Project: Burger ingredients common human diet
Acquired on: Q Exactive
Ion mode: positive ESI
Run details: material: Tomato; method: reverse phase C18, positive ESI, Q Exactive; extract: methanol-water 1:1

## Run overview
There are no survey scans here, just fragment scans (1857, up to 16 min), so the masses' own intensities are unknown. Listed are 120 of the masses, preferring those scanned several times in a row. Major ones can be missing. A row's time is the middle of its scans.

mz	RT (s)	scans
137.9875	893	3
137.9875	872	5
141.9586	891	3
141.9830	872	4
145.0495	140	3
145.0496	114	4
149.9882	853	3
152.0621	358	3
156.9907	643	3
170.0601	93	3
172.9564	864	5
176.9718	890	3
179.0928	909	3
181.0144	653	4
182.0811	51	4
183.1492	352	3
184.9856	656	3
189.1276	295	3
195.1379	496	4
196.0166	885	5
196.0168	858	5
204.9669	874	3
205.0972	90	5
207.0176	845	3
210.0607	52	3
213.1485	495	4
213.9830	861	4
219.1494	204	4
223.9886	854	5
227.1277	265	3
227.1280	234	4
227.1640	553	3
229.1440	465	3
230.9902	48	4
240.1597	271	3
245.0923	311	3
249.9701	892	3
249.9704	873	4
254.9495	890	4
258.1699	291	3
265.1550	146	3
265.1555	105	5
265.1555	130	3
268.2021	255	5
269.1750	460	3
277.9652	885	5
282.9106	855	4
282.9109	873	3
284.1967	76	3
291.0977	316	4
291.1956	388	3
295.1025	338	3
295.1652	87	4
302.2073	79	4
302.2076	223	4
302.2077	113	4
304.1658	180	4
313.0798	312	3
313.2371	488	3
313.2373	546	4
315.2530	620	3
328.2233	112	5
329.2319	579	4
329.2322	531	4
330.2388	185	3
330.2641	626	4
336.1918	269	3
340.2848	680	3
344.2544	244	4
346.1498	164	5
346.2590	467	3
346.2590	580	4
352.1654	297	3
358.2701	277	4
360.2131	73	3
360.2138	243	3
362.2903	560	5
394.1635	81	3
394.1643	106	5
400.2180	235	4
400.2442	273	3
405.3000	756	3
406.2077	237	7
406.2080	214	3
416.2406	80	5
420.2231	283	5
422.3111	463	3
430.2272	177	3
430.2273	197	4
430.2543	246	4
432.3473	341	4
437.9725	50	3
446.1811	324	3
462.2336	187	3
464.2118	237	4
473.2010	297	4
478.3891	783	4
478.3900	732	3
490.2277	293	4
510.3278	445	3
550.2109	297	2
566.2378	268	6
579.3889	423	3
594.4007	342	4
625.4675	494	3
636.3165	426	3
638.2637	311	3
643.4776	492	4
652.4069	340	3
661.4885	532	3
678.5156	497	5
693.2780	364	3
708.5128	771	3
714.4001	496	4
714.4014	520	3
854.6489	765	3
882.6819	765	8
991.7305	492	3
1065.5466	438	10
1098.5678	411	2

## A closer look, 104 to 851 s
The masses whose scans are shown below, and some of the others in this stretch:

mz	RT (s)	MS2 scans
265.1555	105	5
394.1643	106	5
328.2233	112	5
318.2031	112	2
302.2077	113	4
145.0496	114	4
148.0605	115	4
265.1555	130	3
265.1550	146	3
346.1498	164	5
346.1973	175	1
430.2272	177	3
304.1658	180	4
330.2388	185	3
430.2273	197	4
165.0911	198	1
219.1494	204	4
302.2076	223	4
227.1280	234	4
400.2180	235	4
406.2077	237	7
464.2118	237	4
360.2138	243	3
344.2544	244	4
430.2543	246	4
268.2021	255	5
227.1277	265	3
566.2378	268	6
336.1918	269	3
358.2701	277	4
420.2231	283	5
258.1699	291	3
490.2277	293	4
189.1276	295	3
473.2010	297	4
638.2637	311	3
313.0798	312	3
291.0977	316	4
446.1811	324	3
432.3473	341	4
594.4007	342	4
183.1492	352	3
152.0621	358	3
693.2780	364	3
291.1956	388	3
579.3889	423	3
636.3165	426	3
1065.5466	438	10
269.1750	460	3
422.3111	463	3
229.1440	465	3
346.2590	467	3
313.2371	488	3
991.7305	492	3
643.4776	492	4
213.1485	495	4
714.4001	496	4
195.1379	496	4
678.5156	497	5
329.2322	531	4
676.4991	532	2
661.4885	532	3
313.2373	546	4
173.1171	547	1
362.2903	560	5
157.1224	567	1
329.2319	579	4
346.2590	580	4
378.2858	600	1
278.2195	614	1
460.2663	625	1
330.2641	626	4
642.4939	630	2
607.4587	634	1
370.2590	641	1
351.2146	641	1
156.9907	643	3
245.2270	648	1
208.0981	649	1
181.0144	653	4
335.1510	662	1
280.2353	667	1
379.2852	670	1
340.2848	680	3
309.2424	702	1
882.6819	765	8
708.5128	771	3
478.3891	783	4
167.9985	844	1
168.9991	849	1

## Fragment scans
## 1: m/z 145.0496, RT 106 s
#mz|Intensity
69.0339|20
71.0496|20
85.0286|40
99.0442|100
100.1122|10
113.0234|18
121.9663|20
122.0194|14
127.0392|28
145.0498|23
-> The ion is C6H9O4+.
Peak assignments: 145.0498 C6H9O4+ (precursor); 127.0392 C6H7O3+ loss of H2O; 113.0234 C5H5O3+ loss of CH4O; 99.0442 C5H7O2+ loss of CH2O2; 85.0286 C4H5O2+ loss of C2H4O2; 71.0496 C4H7O+ loss of C2H2O3; 69.0339 C4H5O+ loss of C2H4O3

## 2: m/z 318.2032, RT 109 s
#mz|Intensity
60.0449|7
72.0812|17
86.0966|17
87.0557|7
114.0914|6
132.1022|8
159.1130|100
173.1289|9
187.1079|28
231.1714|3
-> Ion C14H28N3O5+, likely [M+H]+ of C14H27N3O5; structure open. Likely class: Carboxylic acids and derivatives.
Candidates for C14H27N3O5 [M+H]+, with the chance of each: Ser-Val-Leu, CC(C)CC(NC(=O)C(NC(=O)C(N)CO)C(C)C)C(=O)O, p=0.15; Ser-Val-Ile, CCC(C)C(NC(=O)C(NC(=O)C(N)CO)C(C)C)C(=O)O, p=0.12; not listed, p=0.73
Peak assignments: 187.1079 C8H15N2O3+; 173.1289 C8H17N2O2+; 159.1130 C7H15N2O2+; 132.1022 C6H14NO2+; 114.0914 C6H12NO+; 87.0557 C3H7N2O+; 86.0966 C5H12N+; 72.0812 C4H10N+; 60.0449 C2H6NO+

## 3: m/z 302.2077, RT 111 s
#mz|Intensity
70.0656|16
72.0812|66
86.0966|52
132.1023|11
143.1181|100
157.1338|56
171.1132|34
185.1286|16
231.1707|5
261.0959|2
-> Ion C14H28N3O4+, likely [M+H]+ of C14H27N3O4; structure open.
Candidates for C14H27N3O4 [M+H]+, with the chance of each: Ala-Val-Ile, CCC(C)C(NC(=O)C(NC(=O)C(C)N)C(C)C)C(=O)O, p=0.18; Ala-Val-Leu, CC(C)CC(NC(=O)C(NC(=O)C(C)N)C(C)C)C(=O)O, p=0.12; not listed, p=0.70
Peak assignments: 231.1707 C11H23N2O3+ loss of C3H5NO; 185.1286 C9H17N2O2+; 171.1132 C8H15N2O2+; 157.1338 C8H17N2O+; 143.1181 C7H15N2O+; 132.1023 C6H14NO2+; 86.0966 C5H12N+; 72.0812 C4H10N+; 70.0656 C4H8N+

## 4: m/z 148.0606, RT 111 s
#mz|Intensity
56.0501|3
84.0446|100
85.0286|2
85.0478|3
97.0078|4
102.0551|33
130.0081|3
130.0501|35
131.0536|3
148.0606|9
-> [M+H]+ of glutamic acid (C5H9NO4); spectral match. NC(CCC(=O)O)C(=O)O. (Carboxylic acids and derivatives).
Peak assignments: 148.0606 C5H10NO4+ (precursor); 130.0501 C5H8NO3+ loss of H2O; 102.0551 C4H8NO2+ loss of CH2O2; 85.0286 C4H5O2+ loss of CH5NO2; 84.0446 C4H6NO+ loss of CH2O2 + H2O; 56.0501 C3H6N+ loss of C2H4O4

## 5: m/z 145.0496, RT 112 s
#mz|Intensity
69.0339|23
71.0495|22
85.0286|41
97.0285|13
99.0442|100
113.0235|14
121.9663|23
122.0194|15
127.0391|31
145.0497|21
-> Level 3: related to the [M+H-H2O]+ ion of Monomethyl glutaric acid, COC(=O)CCCC(=O)O, with +O (+15.9949 Da). That gives C6H9O4+. The scaffold is a hypothesis.
Peak assignments: 145.0497 C6H9O4+ (precursor); 127.0391 C6H7O3+ loss of H2O; 99.0442 C5H7O2+ loss of CH2O2; 97.0285 C5H5O2+ loss of CH4O2; 85.0286 C4H5O2+ loss of C2H4O2; 71.0495 C4H7O+ loss of C2H2O3; 69.0339 C4H5O+ loss of C2H4O3

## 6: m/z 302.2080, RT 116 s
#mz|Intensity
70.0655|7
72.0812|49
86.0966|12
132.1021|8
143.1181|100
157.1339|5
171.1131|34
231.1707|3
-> Ion C14H28N3O4+, likely [M+H]+ of C14H27N3O4; structure open.
Candidates for C14H27N3O4 [M+H]+, with the chance of each: Ala-Val-Ile, CCC(C)C(NC(=O)C(NC(=O)C(C)N)C(C)C)C(=O)O, p=0.18; Ala-Val-Leu, CC(C)CC(NC(=O)C(NC(=O)C(C)N)C(C)C)C(=O)O, p=0.12; not listed, p=0.70
Peak assignments: 171.1131 C8H15N2O2+; 157.1339 C8H17N2O+; 143.1181 C7H15N2O+; 132.1021 C6H14NO2+; 86.0966 C5H12N+; 72.0812 C4H10N+; 70.0655 C4H8N+

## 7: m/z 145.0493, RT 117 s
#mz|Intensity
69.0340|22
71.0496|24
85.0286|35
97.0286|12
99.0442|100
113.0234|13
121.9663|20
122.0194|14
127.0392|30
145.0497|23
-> The ion is C6H9O4+.
Peak assignments: 145.0497 C6H9O4+ (precursor); 127.0392 C6H7O3+ loss of H2O; 113.0234 C5H5O3+ loss of CH4O; 99.0442 C5H7O2+ loss of CH2O2; 97.0286 C5H5O2+ loss of CH4O2; 85.0286 C4H5O2+ loss of C2H4O2; 71.0496 C4H7O+ loss of C2H2O3; 69.0340 C4H5O+ loss of C2H4O3

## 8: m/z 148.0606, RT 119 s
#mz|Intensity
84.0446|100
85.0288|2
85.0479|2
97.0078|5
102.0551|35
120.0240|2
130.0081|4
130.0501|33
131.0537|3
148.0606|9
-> Putatively glutamic acid (C5H9NO4, [M+H]+): NC(CCC(=O)O)C(=O)O. Belongs to Organic acids and derivatives / Carboxylic acids and derivatives.
Peak assignments: 148.0606 C5H10NO4+ (precursor); 130.0501 C5H8NO3+ loss of H2O; 102.0551 C4H8NO2+ loss of CH2O2; 85.0288 C4H5O2+ loss of CH5NO2; 84.0446 C4H6NO+ loss of CH2O2 + H2O

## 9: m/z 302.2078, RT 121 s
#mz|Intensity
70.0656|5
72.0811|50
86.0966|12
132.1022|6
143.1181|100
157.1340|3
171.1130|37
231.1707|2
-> Ion C14H28N3O4+, likely [M+H]+ of C14H27N3O4; structure open.
Candidates for C14H27N3O4 [M+H]+, with the chance of each: Ala-Val-Ile, CCC(C)C(NC(=O)C(NC(=O)C(C)N)C(C)C)C(=O)O, p=0.18; Ala-Val-Leu, CC(C)CC(NC(=O)C(NC(=O)C(C)N)C(C)C)C(=O)O, p=0.12; not listed, p=0.70
Peak assignments: 171.1130 C8H15N2O2+; 143.1181 C7H15N2O+; 132.1022 C6H14NO2+; 86.0966 C5H12N+; 72.0811 C4H10N+; 70.0656 C4H8N+

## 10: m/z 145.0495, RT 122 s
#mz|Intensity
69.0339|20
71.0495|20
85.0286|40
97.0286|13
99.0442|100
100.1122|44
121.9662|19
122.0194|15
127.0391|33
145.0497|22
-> The ion is C6H9O4+.
Peak assignments: 145.0497 C6H9O4+ (precursor); 127.0391 C6H7O3+ loss of H2O; 99.0442 C5H7O2+ loss of CH2O2; 97.0286 C5H5O2+ loss of CH4O2; 85.0286 C4H5O2+ loss of C2H4O2; 71.0495 C4H7O+ loss of C2H2O3; 69.0339 C4H5O+ loss of C2H4O3

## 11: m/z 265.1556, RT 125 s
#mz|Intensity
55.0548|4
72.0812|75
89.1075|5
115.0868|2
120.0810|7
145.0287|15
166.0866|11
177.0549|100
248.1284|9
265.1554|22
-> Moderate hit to Feruloylputrescine, COc1cc(C=CC(=O)NCCCCN)ccc1O; C14H20N2O3 as [M+H]+. The formula is firmer than the structure. Class: Cinnamic acids and derivatives.
Peak assignments: 265.1554 C14H21N2O3+ (precursor); 248.1284 C14H18NO3+ loss of NH3; 177.0549 C10H9O3+ loss of C4H12N2; 145.0287 C9H5O2+; 115.0868 C5H11N2O+; 89.1075 C4H13N2+; 72.0812 C4H10N+

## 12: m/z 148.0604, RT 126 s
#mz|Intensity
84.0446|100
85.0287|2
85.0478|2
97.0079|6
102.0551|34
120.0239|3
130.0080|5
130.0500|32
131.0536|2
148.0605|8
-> Level 2: glutamic acid | C5H9NO4 | [M+H]+ | NC(CCC(=O)O)C(=O)O. Belongs to Organic acids and derivatives / Carboxylic acids and derivatives.
Peak assignments: 148.0605 C5H10NO4+ (precursor); 130.0500 C5H8NO3+ loss of H2O; 102.0551 C4H8NO2+ loss of CH2O2; 85.0287 C4H5O2+ loss of CH5NO2; 84.0446 C4H6NO+ loss of CH2O2 + H2O

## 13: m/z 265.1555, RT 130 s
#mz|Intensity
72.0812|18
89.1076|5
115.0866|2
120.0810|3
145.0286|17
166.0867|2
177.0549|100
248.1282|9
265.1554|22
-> Neutral formula C14H20N2O3 ([M+H]+); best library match Feruloylputrescine, SMILES COc1cc(C=CC(=O)NCCCCN)ccc1O. Class: Phenylpropanoids and polyketides > Cinnamic acids and derivatives.
Peak assignments: 265.1554 C14H21N2O3+ (precursor); 248.1282 C14H18NO3+ loss of NH3; 177.0549 C10H9O3+ feruloyl acylium; 145.0286 C9H5O2+; 115.0866 C5H11N2O+ from *C(=O)NCCCCN; 89.1076 C4H13N2+ from *NCCCCN; 72.0812 C4H10N+ from *CCCCN

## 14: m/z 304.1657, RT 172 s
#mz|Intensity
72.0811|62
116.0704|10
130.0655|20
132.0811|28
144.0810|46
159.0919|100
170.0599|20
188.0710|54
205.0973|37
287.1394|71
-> [M+H]+ of C16H21N3O3; probably tryptophylvaline, CC(C)C(NC(=O)C(N)Cc1c[nH]c2ccccc12)C(=O)O or a near isomer. Likely class: Carboxylic acids and derivatives.
Peak assignments: 287.1394 C16H19N2O3+ loss of NH3; 205.0973 C11H13N2O2+ loss of C5H9NO; 188.0710 C11H10NO2+; 170.0599 C11H8NO+; 159.0919 C10H11N2+; 144.0810 C10H10N+; 132.0811 C9H10N+; 130.0655 C9H8N+; 116.0704 C5H10NO2+; 72.0811 C4H10N+

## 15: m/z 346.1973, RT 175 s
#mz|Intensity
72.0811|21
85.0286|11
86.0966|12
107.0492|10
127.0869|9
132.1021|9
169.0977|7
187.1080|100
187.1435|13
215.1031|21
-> [M+H]+ of C15H27N3O6; a weak lead is Asp-Val-Leu, CC(C)CC(NC(=O)C(NC(=O)C(N)CC(=O)O)C(C)C)C(=O)O or something close to it. Likely class: Polypeptides.
Candidates for C15H27N3O6 [M+H]+, with the chance of each: Asp-Val-Leu, CC(C)CC(NC(=O)C(NC(=O)C(N)CC(=O)O)C(C)C)C(=O)O, p=0.29; Asp-Val-Ile, CCC(C)C(NC(=O)C(NC(=O)C(N)CC(=O)O)C(C)C)C(=O)O, p=0.12; not listed, p=0.59
Peak assignments: 215.1031 C9H15N2O4+; 187.1435 C9H19N2O2+; 187.1080 C8H15N2O3+; 169.0977 C8H13N2O2+; 132.1021 C6H14NO2+; 127.0869 C6H11N2O+; 107.0492 C7H7O+; 86.0966 C5H12N+; 85.0286 C4H5O2+; 72.0811 C4H10N+

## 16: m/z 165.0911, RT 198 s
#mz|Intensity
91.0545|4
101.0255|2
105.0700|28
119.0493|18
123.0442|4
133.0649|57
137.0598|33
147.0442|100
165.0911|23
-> Ion C10H13O2+, likely [M+H]+ of C10H12O2; structure open.
Candidates, with the chance of each: Isoeugenol, CC=Cc1ccc(O)c(OC)c1 as [M+H]+, p=0.13; 2-methoxy-5-[(E)-prop-1-enyl]phenol, CC=Cc1ccc(OC)c(O)c1 as [M+H]+, p=0.04; 4-(1-hydroxypropyl)-2-methoxyphenol, CCC(O)c1ccc(O)c(OC)c1 as [M+H-H2O]+, p=0.03; not listed, p=0.80
Peak assignments: 165.0911 C10H13O2+ (precursor); 137.0598 C8H9O2+ loss of C2H4; 133.0649 C9H9O+ loss of CH4O; 123.0442 C7H7O2+ loss of C3H6; 119.0493 C8H7O+ loss of C2H6O; 105.0700 C8H9+ loss of C2H4O2; 91.0545 C7H7+ loss of C3H6O2

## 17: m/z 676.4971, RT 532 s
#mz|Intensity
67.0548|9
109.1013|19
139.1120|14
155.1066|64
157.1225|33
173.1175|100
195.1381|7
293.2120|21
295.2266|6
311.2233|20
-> Tentative composition C36H70NO10+.
Peak assignments: 311.2233 C18H31O4+; 295.2266 C18H31O3+; 293.2120 C18H29O3+; 195.1381 C12H19O2+; 173.1175 C9H17O3+; 157.1225 C9H17O2+; 155.1066 C9H15O2+; 139.1120 C9H15O+; 109.1013 C8H13+; 67.0548 C5H7+

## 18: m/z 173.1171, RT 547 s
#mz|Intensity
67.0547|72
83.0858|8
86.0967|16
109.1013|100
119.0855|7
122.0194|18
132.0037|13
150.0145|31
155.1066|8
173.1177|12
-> Precursor loses CH2O2 + H2O to 109.1013. Small ions: 155.1066 C9H15O2+, 109.1013 C8H13+, 83.0858 C6H11+, 67.0547 C5H7+. Formula: undetermined. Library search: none.

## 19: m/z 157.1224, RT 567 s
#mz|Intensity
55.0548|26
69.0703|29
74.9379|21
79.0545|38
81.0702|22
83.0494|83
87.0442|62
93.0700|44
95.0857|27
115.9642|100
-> The ion is C9H17O2+. Possibly formed in the source.
Peak assignments: 95.0857 C7H11+ loss of C2H6O2; 93.0700 C7H9+; 87.0442 C4H7O2+ loss of C5H10; 83.0494 C5H7O+ loss of C4H10O; 81.0702 C6H9+ loss of C3H8O2; 79.0545 C6H7+; 69.0703 C5H9+ loss of C4H8O2; 55.0548 C4H7+

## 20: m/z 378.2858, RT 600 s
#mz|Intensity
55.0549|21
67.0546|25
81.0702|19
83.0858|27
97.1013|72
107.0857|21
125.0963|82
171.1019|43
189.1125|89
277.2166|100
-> Ion C19H40NO6+, likely [M+NH4]+ of C19H36O6; structure open.
Peak assignments: 277.2166 C18H29O2+; 189.1125 C9H17O4+; 171.1019 C9H15O3+; 125.0963 C8H13O+; 107.0857 C8H11+; 97.1013 C7H13+; 83.0858 C6H11+; 81.0702 C6H9+; 67.0546 C5H7+; 55.0549 C4H7+

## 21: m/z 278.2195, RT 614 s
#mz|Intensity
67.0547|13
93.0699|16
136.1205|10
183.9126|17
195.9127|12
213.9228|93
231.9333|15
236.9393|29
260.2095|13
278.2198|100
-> The ion is C18H29O2+. The selected precursor is its M+1 isotope peak.

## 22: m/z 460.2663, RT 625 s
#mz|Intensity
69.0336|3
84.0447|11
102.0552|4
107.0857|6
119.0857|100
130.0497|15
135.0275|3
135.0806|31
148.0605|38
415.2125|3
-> Small ions: 135.0806 C9H11O+, 130.0497 C5H8NO3+, 119.0857 C9H11+, 107.0857 C8H11+, 84.0447 C4H6NO+. Tentative formulas, best first: C21H38N3O8+ 0.10; C24H39NNaO6+ 0.09. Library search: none.

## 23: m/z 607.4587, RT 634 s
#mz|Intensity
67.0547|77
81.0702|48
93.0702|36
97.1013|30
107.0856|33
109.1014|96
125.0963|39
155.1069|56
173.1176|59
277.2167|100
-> Small ions: 173.1176 C9H17O3+, 155.1069 C9H15O2+, 125.0963 C8H13O+, 109.1014 C8H13+, 107.0856 C8H11+, 97.1013 C7H13+, 93.0702 C7H9+, 81.0702 C6H9+, 67.0547 C5H7+. Tentative formulas, best first: C36H63O7+ 0.31. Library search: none.

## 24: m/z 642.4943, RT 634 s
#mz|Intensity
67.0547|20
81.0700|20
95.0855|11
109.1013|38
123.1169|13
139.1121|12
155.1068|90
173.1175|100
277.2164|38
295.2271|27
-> Tentative formulas, best first: C36H68NO8+ 0.84. If C36H68NO8+: fragment formulas: 295.2271 C18H31O3+, 277.2164 C18H29O2+, 173.1175 C9H17O3+, 155.1068 C9H15O2+, 139.1121 C9H15O+, 123.1169 C9H15+, 109.1013 C8H13+, 95.0855 C7H11+, 81.0700 C6H9+, 67.0547 C5H7+. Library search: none.

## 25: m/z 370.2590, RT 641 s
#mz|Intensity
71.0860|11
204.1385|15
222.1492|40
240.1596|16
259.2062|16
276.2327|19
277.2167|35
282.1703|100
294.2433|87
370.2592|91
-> Tentative formulas, best first: C20H36NO5+ 0.85. If C20H36NO5+: assigned product ions: 294.2433 C18H32NO2+, 282.1703 C15H24NO4+, 277.2167 C18H29O2+, 276.2327 C18H30NO+, 259.2062 C18H27O+, 240.1596 C13H22NO3+, 222.1492 C13H20NO2+, 71.0860 C5H11+. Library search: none.

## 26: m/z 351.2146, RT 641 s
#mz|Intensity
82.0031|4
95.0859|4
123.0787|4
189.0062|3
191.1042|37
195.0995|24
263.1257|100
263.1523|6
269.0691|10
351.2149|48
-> Tentative composition C18H32NaO5+. This ion alone may not settle the call.
Peak assignments: 351.2149 C18H32NaO5+ (precursor); 263.1257 C13H20NaO4+ loss of C5H12O; 195.0995 C9H16NaO3+; 191.1042 C10H16NaO2+; 123.0787 C6H12NaO+

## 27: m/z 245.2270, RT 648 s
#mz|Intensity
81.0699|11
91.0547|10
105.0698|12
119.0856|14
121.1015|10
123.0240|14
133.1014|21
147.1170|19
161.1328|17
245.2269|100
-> Small ions: 161.1328 C12H17+, 147.1170 C11H15+, 133.1014 C10H13+, 121.1015 C9H13+, 119.0856 C9H11+, 105.0698 C8H9+, 91.0547 C7H7+, 81.0699 C6H9+. Formula: undetermined. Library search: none.

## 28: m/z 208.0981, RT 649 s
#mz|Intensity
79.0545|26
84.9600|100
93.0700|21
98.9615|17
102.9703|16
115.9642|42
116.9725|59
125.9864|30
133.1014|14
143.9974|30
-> Precursor loses C5H7NO3 to 79.0545. Small ions: 133.1014 C10H13+, 93.0700 C7H9+, 79.0545 C6H7+. Formula: undetermined. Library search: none.

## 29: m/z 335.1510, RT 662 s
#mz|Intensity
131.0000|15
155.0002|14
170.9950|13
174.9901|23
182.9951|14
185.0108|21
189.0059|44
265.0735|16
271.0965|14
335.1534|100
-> Reads as nickel adduct ion (NiC16H27N3O+). This scan alone may not settle the call.

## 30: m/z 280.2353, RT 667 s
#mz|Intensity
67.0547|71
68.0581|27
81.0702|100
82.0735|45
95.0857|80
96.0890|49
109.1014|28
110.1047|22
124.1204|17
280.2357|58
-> The ion is C18H31O2+. Likely class: Fatty Acyls. The selected precursor is its M+1 isotope peak.

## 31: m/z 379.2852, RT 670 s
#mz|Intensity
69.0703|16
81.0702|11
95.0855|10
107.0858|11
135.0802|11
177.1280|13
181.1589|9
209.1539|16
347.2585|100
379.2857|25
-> Ion C23H39O4+, likely [M+H]+ of C23H38O4; structure open.
Peak assignments: 379.2857 C23H39O4+ (precursor); 347.2585 C22H35O3+ loss of CH4O; 209.1539 C13H21O2+; 181.1589 C12H21O+; 177.1280 C12H17O+; 135.0802 C9H11O+; 107.0858 C8H11+; 95.0855 C7H11+; 81.0702 C6H9+; 69.0703 C5H9+

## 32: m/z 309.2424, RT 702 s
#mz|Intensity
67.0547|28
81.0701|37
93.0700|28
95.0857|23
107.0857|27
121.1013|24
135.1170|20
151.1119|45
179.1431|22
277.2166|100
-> Probably FA 18:3;O methyl ester, C19H32O3, as [M+H]+.
Peak assignments: 277.2166 C18H29O2+ loss of CH4O; 179.1431 C12H19O+; 151.1119 C10H15O+; 135.1170 C10H15+; 121.1013 C9H13+; 107.0857 C8H11+; 95.0857 C7H11+; 93.0700 C7H9+; 81.0701 C6H9+; 67.0547 C5H7+

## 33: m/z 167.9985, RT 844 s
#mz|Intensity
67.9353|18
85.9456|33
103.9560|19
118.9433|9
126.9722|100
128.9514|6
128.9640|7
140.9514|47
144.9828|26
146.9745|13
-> Reads as inorganic or metal-containing ion.

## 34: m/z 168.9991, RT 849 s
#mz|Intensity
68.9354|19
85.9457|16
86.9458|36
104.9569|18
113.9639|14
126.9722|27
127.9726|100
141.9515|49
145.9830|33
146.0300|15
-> Reads as inorganic or metal-containing ion.

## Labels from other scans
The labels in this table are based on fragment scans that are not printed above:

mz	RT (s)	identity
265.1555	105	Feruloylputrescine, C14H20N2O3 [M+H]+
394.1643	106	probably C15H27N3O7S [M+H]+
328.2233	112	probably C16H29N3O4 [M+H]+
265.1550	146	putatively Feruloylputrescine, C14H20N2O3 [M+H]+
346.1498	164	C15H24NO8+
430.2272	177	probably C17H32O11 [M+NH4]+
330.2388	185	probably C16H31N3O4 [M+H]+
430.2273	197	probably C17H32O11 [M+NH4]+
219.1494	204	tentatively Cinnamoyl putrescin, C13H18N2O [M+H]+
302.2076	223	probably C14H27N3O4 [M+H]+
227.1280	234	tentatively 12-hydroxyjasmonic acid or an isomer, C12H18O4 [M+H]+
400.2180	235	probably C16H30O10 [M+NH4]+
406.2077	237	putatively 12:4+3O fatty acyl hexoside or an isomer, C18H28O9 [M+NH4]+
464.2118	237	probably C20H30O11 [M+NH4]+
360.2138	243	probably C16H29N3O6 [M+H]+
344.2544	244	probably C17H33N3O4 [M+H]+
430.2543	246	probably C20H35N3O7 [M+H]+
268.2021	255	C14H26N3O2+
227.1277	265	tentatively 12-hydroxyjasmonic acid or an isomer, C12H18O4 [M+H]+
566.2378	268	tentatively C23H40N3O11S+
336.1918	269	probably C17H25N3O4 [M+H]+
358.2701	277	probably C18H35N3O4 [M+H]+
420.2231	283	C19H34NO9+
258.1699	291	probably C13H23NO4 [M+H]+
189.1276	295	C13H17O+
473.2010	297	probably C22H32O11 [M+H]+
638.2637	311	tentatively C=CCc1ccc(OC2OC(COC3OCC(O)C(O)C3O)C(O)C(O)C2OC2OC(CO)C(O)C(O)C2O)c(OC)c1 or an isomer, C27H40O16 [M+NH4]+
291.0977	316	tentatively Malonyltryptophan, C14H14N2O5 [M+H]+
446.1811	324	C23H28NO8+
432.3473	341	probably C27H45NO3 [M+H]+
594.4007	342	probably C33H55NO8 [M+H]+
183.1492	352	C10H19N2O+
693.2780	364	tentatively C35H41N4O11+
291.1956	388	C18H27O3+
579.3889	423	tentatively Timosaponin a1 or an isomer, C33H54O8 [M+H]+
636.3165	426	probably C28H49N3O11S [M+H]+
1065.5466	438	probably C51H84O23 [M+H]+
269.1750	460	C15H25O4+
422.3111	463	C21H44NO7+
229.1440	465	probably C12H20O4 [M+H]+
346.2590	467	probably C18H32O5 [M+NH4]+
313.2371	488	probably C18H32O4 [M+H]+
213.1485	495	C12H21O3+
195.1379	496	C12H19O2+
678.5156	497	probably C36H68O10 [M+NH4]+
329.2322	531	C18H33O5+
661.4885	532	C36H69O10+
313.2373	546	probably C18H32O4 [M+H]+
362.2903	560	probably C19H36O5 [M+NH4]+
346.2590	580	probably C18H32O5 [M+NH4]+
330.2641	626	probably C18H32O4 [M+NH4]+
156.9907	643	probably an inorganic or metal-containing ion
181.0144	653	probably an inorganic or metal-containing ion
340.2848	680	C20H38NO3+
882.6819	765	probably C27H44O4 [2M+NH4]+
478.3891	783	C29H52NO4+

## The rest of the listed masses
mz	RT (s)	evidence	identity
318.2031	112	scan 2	probably C14H27N3O5 [M+H]+
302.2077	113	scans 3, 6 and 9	probably C14H27N3O4 [M+H]+
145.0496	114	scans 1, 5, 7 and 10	C6H9O4+
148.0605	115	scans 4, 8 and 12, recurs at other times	putatively glutamic acid, C5H9NO4 [M+H]+ (perhaps background, or a peak's tail)
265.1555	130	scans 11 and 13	putatively Feruloylputrescine, C14H20N2O3 [M+H]+
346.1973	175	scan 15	tentatively Asp-Val-Leu or an isomer, C15H27N3O6 [M+H]+
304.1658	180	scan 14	likely tryptophylvaline or an isomer, C16H21N3O3 [M+H]+
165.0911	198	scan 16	probably C10H12O2 [M+H]+
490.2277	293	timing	probably [M+NH4]+ of the molecule that gives 473.2010 (C22H32O11)
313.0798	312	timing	probably [M+Na]+ of the molecule that gives 291.0977 (tentatively Malonyltryptophan)
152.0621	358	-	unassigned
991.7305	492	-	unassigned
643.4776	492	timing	probably [M+H-H2O]+ of the molecule that gives 678.5156 (C36H68O10)
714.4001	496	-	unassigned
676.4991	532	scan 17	tentatively C36H70NO10+
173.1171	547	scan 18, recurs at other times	unassigned (perhaps background, or a peak's tail)
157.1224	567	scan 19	C9H17O2+
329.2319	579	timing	probably [M+H]+ of the molecule that gives 346.2590 (C18H32O5)
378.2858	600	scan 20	probably C19H36O6 [M+NH4]+
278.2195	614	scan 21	perhaps an isotope peak of C18H29O2+
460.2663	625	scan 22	unassigned
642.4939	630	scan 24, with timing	probably [2M+NH4]+ of the molecule that gives 330.2641 (C18H32O4)
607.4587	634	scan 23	unassigned
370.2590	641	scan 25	unassigned
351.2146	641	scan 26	tentatively C18H32NaO5+
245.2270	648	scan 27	unassigned
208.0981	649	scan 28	unassigned
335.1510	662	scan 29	probably a nickel adduct ion
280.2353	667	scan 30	perhaps an isotope peak of C18H31O2+
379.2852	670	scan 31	probably C23H38O4 [M+H]+
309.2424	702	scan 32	likely FA 18:3;O methyl ester, C19H32O3 [M+H]+
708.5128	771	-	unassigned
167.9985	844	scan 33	probably an inorganic or metal-containing ion
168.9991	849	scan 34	probably an inorganic or metal-containing ion

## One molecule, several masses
- At 297 s, 2 masses probably come from one molecule, C22H32O11: 473.2010 [M+H]+ and 490.2277 [M+NH4]+.
- At 316 s, 2 masses probably come from one molecule, tentatively Malonyltryptophan (C14H14N2O5): 291.0977 [M+H]+ and 313.0798 [M+Na]+.
- At 497 s, 2 masses probably come from one molecule, C36H68O10: 678.5156 [M+NH4]+ and 643.4776 [M+H-H2O]+.
- At 580 s, 2 masses probably come from one molecule, C18H32O5: 346.2590 [M+NH4]+ and 329.2319 [M+H]+.
- At 626 s, 2 masses probably come from one molecule, C18H32O4: 330.2641 [M+NH4]+ and 642.4939 [2M+NH4]+.